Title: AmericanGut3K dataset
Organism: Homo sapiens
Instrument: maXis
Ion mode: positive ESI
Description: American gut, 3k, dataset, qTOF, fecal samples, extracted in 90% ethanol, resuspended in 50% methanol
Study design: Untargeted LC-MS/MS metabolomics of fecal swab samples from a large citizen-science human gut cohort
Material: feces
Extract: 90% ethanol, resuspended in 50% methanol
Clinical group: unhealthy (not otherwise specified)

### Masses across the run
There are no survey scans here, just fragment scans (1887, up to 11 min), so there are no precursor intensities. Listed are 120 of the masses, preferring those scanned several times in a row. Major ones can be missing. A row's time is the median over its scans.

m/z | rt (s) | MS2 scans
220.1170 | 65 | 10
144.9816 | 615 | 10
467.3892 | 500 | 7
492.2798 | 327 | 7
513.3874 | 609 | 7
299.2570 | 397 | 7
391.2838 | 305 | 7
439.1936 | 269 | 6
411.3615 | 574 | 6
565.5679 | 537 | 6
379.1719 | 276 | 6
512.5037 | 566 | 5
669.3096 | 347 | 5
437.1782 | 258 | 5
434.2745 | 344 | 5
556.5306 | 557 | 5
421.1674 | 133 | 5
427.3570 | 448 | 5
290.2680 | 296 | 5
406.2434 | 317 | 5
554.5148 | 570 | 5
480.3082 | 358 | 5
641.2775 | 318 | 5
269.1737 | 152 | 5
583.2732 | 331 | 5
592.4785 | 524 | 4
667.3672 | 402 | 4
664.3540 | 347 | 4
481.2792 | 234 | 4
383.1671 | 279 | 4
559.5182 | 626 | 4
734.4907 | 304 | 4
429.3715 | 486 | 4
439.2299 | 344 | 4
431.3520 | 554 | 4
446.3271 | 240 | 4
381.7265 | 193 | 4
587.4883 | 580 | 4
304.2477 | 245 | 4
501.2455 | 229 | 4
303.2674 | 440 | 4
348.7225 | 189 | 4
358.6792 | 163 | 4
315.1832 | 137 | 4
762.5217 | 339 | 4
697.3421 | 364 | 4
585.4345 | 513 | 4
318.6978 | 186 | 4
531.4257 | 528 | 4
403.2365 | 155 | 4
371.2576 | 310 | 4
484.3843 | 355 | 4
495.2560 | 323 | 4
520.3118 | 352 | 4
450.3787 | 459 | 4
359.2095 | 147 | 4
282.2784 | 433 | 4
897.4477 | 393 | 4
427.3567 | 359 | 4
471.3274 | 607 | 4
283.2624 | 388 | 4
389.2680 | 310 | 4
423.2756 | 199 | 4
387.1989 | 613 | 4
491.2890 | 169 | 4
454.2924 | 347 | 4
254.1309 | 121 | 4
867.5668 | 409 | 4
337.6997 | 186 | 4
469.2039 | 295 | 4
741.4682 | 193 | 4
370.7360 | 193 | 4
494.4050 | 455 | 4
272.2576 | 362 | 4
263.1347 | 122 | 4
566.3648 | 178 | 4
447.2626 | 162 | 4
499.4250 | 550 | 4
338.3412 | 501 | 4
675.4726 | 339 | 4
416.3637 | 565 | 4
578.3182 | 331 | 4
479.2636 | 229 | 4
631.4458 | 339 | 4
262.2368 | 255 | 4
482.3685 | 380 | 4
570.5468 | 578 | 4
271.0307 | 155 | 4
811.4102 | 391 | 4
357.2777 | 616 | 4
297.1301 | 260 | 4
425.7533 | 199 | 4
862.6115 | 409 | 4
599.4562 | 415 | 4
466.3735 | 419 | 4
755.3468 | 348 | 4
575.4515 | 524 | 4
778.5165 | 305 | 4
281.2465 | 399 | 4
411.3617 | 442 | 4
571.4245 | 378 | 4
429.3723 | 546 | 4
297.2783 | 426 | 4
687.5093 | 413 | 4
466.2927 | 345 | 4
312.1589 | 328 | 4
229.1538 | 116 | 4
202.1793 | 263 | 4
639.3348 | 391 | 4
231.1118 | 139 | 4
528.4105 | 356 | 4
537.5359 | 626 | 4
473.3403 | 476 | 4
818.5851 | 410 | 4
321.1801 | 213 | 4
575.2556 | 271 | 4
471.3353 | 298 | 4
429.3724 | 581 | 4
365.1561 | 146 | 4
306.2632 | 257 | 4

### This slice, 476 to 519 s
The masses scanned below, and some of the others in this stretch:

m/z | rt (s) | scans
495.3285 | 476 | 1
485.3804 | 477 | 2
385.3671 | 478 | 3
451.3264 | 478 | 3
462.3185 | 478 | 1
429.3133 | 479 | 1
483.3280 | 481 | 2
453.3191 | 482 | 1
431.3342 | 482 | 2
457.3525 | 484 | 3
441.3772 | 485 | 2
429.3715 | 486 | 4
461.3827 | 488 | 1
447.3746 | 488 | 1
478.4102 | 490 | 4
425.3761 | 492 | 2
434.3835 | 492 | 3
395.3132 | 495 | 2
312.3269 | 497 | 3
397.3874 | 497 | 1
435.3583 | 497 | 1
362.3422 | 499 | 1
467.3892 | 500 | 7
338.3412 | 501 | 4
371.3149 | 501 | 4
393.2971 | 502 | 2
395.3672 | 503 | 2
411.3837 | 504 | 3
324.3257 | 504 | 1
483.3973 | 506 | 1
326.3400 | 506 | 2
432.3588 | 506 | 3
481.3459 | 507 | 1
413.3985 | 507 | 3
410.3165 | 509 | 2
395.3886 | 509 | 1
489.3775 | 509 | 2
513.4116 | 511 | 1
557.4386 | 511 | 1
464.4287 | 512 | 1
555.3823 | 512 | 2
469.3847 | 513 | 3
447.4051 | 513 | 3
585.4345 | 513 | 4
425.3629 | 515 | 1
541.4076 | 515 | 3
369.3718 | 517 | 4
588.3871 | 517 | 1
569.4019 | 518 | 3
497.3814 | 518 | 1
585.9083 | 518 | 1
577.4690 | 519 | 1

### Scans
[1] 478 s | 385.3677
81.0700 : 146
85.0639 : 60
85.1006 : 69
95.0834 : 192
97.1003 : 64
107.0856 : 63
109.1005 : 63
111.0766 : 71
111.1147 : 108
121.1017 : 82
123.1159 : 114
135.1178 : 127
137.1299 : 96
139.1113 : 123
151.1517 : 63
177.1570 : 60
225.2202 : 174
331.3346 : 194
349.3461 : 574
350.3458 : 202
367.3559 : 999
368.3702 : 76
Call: Assigned product ions: 367.3559 C24H47O2+, 349.3461 C24H45O+, 331.3346 C24H43+, 225.2202 C15H29O+, 139.1113 C9H15O+, 81.0700 C6H9+. Ion C24H49O3+, likely [M+H]+ of C24H48O3; structure open. Confidence 0.92.

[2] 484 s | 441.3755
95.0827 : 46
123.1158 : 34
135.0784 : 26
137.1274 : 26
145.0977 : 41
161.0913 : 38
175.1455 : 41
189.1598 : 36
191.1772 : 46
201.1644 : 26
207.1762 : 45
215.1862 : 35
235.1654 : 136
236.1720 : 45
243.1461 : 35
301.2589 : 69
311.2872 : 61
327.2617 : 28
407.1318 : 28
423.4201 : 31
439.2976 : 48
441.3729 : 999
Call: Tentative composition C30H49O2+. A better scan would help confirm this.

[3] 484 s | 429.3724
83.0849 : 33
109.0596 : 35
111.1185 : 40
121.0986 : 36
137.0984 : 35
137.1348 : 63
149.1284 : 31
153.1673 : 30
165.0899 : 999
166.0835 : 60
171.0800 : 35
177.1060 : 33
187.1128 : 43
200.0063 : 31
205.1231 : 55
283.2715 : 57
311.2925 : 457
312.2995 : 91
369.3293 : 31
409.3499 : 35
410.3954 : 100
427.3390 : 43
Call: Tentative composition C29H49O2+. A better scan would help confirm this. Confidence 0.81.

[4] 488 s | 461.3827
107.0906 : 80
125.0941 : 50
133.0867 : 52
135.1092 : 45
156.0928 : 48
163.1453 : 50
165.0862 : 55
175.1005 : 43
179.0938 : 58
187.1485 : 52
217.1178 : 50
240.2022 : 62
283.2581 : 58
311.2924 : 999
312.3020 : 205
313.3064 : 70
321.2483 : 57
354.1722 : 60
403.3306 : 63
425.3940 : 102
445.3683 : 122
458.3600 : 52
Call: Assigned product ions: 311.2924 C20H39O2+, 187.1485 C14H19+. Ion C26H53O6+, likely [M+H]+ of C26H52O6; structure open. Confidence 0.84.
Chance of each structure for C26H52O6 [M+H]+:
2-[2-[2-(2-hydroxyethoxy)ethoxy]ethoxy]ethyl octadecanoate, CCCCCCCCCCCCCCCCCC(=O)OCCOCCOCCOCCO, p=0.38
decyl 4-[2-[2-(2-hexoxyethoxy)ethoxy]ethoxy]butanoate, CCCCCCCCCCOC(=O)CCCOCCOCCOCCOCCCCCC, p=0.03
not listed, p=0.59

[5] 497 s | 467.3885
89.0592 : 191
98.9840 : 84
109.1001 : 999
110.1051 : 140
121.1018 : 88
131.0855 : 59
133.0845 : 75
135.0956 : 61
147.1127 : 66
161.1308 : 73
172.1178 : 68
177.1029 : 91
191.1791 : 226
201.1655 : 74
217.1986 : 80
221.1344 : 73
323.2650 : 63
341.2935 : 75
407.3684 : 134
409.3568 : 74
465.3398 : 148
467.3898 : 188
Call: Fragments: 407.3684 C30H47+, 191.1791 C14H23+, 121.1018 C9H13+, 109.1001 C8H13+. Composition C32H51O2+; not identified further. Confidence 0.98.

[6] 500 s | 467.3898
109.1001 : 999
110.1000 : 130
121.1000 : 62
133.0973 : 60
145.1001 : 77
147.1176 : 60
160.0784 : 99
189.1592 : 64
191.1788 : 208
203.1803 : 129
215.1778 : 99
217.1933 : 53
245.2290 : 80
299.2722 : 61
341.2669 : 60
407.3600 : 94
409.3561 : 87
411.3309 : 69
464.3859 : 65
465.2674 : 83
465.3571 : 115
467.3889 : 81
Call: Assigned ions: 215.1778 C16H23+, 203.1803 C15H23+, 191.1788 C14H23+, 109.1001 C8H13+. Tentative composition C32H51O2+. Confidence 0.86.

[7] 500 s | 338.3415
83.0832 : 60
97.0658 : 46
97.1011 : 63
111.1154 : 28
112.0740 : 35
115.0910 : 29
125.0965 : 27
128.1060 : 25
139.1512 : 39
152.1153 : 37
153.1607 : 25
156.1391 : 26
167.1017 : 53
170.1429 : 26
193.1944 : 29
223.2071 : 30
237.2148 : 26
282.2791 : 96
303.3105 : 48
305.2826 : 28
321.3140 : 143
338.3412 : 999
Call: Precursor loses NH3 to 321.3140, C4H8 to 282.2791. Probably FA 22:1 amide, C22H43NO, as [M+H]+.

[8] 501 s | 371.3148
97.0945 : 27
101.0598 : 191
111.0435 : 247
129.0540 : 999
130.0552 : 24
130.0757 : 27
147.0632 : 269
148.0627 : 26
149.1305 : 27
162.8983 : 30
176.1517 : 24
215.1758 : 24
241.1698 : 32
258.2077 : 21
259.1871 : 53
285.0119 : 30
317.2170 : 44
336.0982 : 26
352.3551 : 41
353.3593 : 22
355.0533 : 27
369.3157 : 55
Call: Tentatively Di(2-ethylhexyl) adipate, CCCCC(CC)COC(=O)CCCCC(=O)OCC(CC)CCCC (C22H42O4, [M+H]+). Confidence 0.52. Class: Fatty Acyls. A better scan would help confirm this.
Chance of each structure for C22H42O4 [M+H]+:
Di(2-ethylhexyl) adipate, CCCCC(CC)COC(=O)CCCCC(=O)OCC(CC)CCCC, p=0.52
Dioctyl adipate, CCCCCCCCOC(=O)CCCCC(=O)OCCCCCCCC, p=0.07
dioctan-2-yl hexanedioate, CCCCCCC(C)OC(=O)CCCCC(=O)OC(C)CCCCCC, p=0.03
not listed, p=0.38

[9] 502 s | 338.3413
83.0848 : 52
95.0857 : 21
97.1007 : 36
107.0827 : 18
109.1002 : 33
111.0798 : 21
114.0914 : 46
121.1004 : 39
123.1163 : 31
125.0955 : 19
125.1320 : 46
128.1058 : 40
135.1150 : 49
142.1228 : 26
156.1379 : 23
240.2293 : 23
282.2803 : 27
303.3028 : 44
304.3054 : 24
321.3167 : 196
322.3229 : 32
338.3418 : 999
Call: Precursor loses H2O + NH3 to 303.3028. Fragment formulas: 114.0914 C6H12NO+, 83.0848 C6H11+. Composition C22H44NO+; not identified further. Confidence 1.00. Class: Fatty Acyls.

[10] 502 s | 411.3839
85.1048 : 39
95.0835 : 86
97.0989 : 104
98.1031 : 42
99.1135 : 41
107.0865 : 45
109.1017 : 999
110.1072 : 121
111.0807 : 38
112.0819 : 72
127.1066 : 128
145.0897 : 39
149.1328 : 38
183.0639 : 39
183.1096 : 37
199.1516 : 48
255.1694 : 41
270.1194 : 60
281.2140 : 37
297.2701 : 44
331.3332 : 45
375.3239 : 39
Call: Ion C26H51O3+, likely [M+H]+ of C26H50O3; structure open. Confidence 0.81.
Chance of each structure for C26H50O3 [M+H]+:
4-(oxolan-2-yl)butan-2-yl octadecanoate, CCCCCCCCCCCCCCCCCC(=O)OC(C)CCC1CCCO1, p=0.09
octyl (Z,12R)-12-hydroxyoctadec-9-enoate, CCCCCCCCOC(=O)CCCCCCCC=CCC(O)CCCCCC, p=0.04
6-(oxiran-2-yl)hexyl octadecanoate, CCCCCCCCCCCCCCCCCC(=O)OCCCCCCC1CO1, p=0.04
not listed, p=0.83

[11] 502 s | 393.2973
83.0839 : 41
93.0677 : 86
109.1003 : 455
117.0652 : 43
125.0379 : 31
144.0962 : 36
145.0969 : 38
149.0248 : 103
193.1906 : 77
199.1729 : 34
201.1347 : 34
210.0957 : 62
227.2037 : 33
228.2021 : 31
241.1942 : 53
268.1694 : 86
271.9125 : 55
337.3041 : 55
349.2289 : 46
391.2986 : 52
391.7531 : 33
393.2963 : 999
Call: Appears at about the same time as scan 8, and the two masses fit one molecule, C22H42O4, as [M+H]+ there and [M+Na]+ here. Going by this scan only: Tentative composition C24H41O4+. A better scan would help confirm this.

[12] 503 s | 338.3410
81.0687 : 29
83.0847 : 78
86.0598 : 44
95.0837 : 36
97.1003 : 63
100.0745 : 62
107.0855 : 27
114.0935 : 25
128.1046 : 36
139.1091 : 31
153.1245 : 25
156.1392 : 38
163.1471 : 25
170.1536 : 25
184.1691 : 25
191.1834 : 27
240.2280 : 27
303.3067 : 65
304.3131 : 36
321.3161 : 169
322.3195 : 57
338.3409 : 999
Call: A weak lead: FA 22:1 amide, C22H43NO, [M+H]+. Confidence 0.53.

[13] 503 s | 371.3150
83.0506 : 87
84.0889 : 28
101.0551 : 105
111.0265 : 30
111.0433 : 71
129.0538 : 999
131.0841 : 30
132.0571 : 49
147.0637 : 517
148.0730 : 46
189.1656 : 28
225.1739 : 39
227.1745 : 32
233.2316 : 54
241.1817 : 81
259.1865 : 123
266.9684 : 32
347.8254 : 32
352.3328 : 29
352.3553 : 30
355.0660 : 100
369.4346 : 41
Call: Composition C22H43O4+; not identified further. A better scan would help confirm this. Confidence 0.97.

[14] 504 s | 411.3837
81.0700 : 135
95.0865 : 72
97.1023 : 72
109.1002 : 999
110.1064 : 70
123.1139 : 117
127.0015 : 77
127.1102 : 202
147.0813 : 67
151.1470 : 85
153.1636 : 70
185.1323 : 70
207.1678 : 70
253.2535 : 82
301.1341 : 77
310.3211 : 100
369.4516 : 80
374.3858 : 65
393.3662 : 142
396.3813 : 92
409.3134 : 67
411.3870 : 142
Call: Tentative composition C26H51O3+. Confidence 0.83.
Chance of each structure for C26H50O3 [M+H]+:
4-(oxolan-2-yl)butan-2-yl octadecanoate, CCCCCCCCCCCCCCCCCC(=O)OC(C)CCC1CCCO1, p=0.14
not listed, p=0.86

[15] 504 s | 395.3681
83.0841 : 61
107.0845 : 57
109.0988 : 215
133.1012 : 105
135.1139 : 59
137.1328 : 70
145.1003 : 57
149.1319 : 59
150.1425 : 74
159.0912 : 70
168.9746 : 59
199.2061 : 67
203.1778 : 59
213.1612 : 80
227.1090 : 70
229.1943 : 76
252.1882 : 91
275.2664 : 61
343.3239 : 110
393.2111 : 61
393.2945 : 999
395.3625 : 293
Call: Composition C29H47+; not identified further. A better scan would help confirm this. Some main peaks are unassigned, so the spectrum may be mixed.

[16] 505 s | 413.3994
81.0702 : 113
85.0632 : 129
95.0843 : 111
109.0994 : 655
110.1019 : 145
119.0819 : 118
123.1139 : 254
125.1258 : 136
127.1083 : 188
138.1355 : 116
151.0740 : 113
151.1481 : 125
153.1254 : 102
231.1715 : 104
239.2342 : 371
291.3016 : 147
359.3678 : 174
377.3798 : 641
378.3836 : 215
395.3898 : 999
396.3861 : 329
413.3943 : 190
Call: Precursor loses H2O to 395.3898, 3 H2O to 359.3678. Composition C26H53O3+; not identified further. A better scan would help confirm this.

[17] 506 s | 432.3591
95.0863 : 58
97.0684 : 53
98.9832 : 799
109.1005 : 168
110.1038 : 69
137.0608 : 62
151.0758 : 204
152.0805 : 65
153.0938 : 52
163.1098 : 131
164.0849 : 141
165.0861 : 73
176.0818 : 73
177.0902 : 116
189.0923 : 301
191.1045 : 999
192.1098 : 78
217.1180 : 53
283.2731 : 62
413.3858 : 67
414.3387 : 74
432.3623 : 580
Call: Small ions: 151.0758 C9H11O2+, 109.1005 C8H13+, 95.0863 C7H11+. Formula: undetermined. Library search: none.

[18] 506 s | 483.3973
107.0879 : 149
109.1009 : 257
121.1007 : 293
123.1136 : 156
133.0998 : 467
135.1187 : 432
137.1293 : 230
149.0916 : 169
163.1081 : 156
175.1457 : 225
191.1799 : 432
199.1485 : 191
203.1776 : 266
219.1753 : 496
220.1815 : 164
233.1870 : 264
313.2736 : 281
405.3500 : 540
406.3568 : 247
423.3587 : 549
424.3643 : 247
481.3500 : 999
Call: Precursor loses C6H6 to 405.3500. Small ions: 149.0916 C5H13N2O3+, 121.1007 C9H13+, 109.1009 C8H13+. Formula: undetermined. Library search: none.

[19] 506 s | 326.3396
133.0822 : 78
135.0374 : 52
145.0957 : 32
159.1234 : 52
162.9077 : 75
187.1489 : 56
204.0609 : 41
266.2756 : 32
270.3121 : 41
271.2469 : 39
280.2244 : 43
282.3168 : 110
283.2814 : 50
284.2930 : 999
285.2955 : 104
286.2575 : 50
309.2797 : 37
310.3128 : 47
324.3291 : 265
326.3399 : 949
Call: Precursor loses C3H6 to 284.2930. Tentative composition C21H44NO+. A better scan would help confirm this. Confidence 0.86.
Chance of each structure for C21H43NO [M+H]+:
N-propan-2-yloctadecanamide, CCCCCCCCCCCCCCCCCC(=O)NC(C)C, p=0.09
16-methyl-N-propan-2-ylheptadecanamide, CC(C)CCCCCCCCCCCCCCC(=O)NC(C)C, p=0.06
not listed, p=0.85

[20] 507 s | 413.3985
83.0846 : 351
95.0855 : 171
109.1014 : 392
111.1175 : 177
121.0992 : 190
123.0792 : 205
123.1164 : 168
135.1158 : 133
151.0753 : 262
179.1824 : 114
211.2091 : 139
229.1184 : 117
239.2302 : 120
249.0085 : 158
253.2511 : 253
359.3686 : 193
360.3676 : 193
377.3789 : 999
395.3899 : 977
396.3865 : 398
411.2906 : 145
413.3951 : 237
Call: Fragment formulas: 395.3899 C26H51O2+, 377.3789 C26H49O+, 109.1014 C8H13+, 83.0846 C6H11+. Ion C26H53O3+, likely [M+H]+ of C26H52O3; structure open. Confidence 0.96.

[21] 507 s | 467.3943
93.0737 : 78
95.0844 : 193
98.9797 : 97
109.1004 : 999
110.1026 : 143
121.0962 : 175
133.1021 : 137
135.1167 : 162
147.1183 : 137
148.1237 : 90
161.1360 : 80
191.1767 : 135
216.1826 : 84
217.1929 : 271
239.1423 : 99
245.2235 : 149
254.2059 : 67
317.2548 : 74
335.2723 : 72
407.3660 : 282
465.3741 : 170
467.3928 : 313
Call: Small ions: 135.1167 C10H15+, 121.0962 C4H13N2O2+, 109.1004 C8H13+. Formula: undetermined. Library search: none.

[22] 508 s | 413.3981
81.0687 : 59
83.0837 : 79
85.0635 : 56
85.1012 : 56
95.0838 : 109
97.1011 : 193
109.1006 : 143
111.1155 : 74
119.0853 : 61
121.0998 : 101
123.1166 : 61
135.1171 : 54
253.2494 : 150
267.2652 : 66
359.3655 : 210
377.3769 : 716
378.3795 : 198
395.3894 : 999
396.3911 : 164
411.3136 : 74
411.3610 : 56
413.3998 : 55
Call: Ion C26H53O3+, likely [M+H]+ of C26H52O3; structure open. Confidence 0.96. Class: Fatty Acyls.

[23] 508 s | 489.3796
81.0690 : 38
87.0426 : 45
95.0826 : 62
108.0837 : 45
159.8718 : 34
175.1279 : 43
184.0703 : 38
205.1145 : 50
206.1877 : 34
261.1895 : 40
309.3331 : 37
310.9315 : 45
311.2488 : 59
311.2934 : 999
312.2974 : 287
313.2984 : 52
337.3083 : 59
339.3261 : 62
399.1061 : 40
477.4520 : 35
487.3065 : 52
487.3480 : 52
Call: Composition C27H53O7+; not identified further. A better scan would help confirm this. Confidence 0.92.

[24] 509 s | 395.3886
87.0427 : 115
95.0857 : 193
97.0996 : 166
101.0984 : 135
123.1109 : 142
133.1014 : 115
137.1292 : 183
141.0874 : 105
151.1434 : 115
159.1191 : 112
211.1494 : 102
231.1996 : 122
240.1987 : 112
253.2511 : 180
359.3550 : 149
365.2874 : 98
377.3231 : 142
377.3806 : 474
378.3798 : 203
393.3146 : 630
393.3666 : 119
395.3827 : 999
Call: Small ions: 133.1014 C10H13+, 95.0857 C7H11+. Formula: undetermined. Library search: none.

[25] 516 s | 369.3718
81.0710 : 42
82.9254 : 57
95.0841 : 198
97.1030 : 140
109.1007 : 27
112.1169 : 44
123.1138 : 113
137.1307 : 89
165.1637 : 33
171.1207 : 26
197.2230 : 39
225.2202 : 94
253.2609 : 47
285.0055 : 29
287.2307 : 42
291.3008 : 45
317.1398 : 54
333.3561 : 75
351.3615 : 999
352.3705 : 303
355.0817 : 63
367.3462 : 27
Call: Peaks explained: 351.3615 C24H47O+, 225.2202 C15H29O+. Composition C24H49O2+; not identified further. Confidence 0.98.

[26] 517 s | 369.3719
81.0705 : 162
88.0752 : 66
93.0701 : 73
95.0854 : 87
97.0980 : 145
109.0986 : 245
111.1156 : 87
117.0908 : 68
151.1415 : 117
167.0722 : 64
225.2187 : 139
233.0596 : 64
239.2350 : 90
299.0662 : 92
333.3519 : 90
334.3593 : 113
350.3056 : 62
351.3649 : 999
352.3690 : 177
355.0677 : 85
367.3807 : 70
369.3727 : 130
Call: Composition C24H49O2+; not identified further.

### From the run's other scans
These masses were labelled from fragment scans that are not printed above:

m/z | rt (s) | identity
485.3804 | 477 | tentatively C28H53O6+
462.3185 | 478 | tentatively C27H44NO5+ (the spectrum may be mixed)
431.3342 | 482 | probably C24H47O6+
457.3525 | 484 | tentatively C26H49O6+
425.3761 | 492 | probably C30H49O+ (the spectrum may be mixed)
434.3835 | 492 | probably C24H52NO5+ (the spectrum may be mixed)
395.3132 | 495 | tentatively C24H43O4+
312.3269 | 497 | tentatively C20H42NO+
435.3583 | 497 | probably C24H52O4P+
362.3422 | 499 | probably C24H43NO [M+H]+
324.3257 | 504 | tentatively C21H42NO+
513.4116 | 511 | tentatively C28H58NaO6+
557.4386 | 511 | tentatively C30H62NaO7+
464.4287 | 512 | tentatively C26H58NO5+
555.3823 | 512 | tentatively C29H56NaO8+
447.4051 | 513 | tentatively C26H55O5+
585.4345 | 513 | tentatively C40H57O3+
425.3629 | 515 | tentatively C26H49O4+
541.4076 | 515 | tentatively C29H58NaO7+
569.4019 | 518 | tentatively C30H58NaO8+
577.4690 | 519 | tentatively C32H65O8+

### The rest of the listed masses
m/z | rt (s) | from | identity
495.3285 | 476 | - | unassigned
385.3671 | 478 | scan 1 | probably C24H48O3 [M+H]+
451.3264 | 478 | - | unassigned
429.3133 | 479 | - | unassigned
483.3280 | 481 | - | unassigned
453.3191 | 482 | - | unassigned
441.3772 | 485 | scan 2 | tentatively C30H49O2+
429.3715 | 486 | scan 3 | tentatively C29H49O2+
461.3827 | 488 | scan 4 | probably C26H52O6 [M+H]+
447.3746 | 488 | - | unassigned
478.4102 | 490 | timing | probably [M+NH4]+ of the molecule that gives 461.3827 (C26H52O6)
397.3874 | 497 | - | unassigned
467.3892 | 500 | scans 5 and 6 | C32H51O2+
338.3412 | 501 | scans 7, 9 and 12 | likely FA 22:1 amide, C22H43NO [M+H]+, usually a lab contaminant
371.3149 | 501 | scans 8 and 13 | tentatively Di(2-ethylhexyl) adipate, C22H42O4 [M+H]+, usually a lab contaminant
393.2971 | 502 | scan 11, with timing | tentatively C24H41O4+, though it may just be [M+Na]+ of the molecule that gives 371.3149 (tentatively Di(2-ethylhexyl) adipate), usually a lab contaminant
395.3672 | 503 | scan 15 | probably C29H47+ (the spectrum may be mixed)
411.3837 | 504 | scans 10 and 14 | probably C26H50O3 [M+H]+
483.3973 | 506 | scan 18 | unassigned
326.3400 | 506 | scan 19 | tentatively C21H44NO+
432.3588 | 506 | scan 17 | unassigned
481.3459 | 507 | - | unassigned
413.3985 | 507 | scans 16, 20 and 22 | probably C26H52O3 [M+H]+
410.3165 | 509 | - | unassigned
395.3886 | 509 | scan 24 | unassigned
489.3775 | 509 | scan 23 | probably C27H53O7+
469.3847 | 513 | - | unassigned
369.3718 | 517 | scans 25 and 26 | C24H49O2+
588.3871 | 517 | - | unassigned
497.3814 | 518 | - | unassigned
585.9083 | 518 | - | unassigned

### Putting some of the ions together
- At 488 s, 2 masses probably come from one molecule, C26H52O6: 461.3827 [M+H]+ and 478.4102 [M+NH4]+.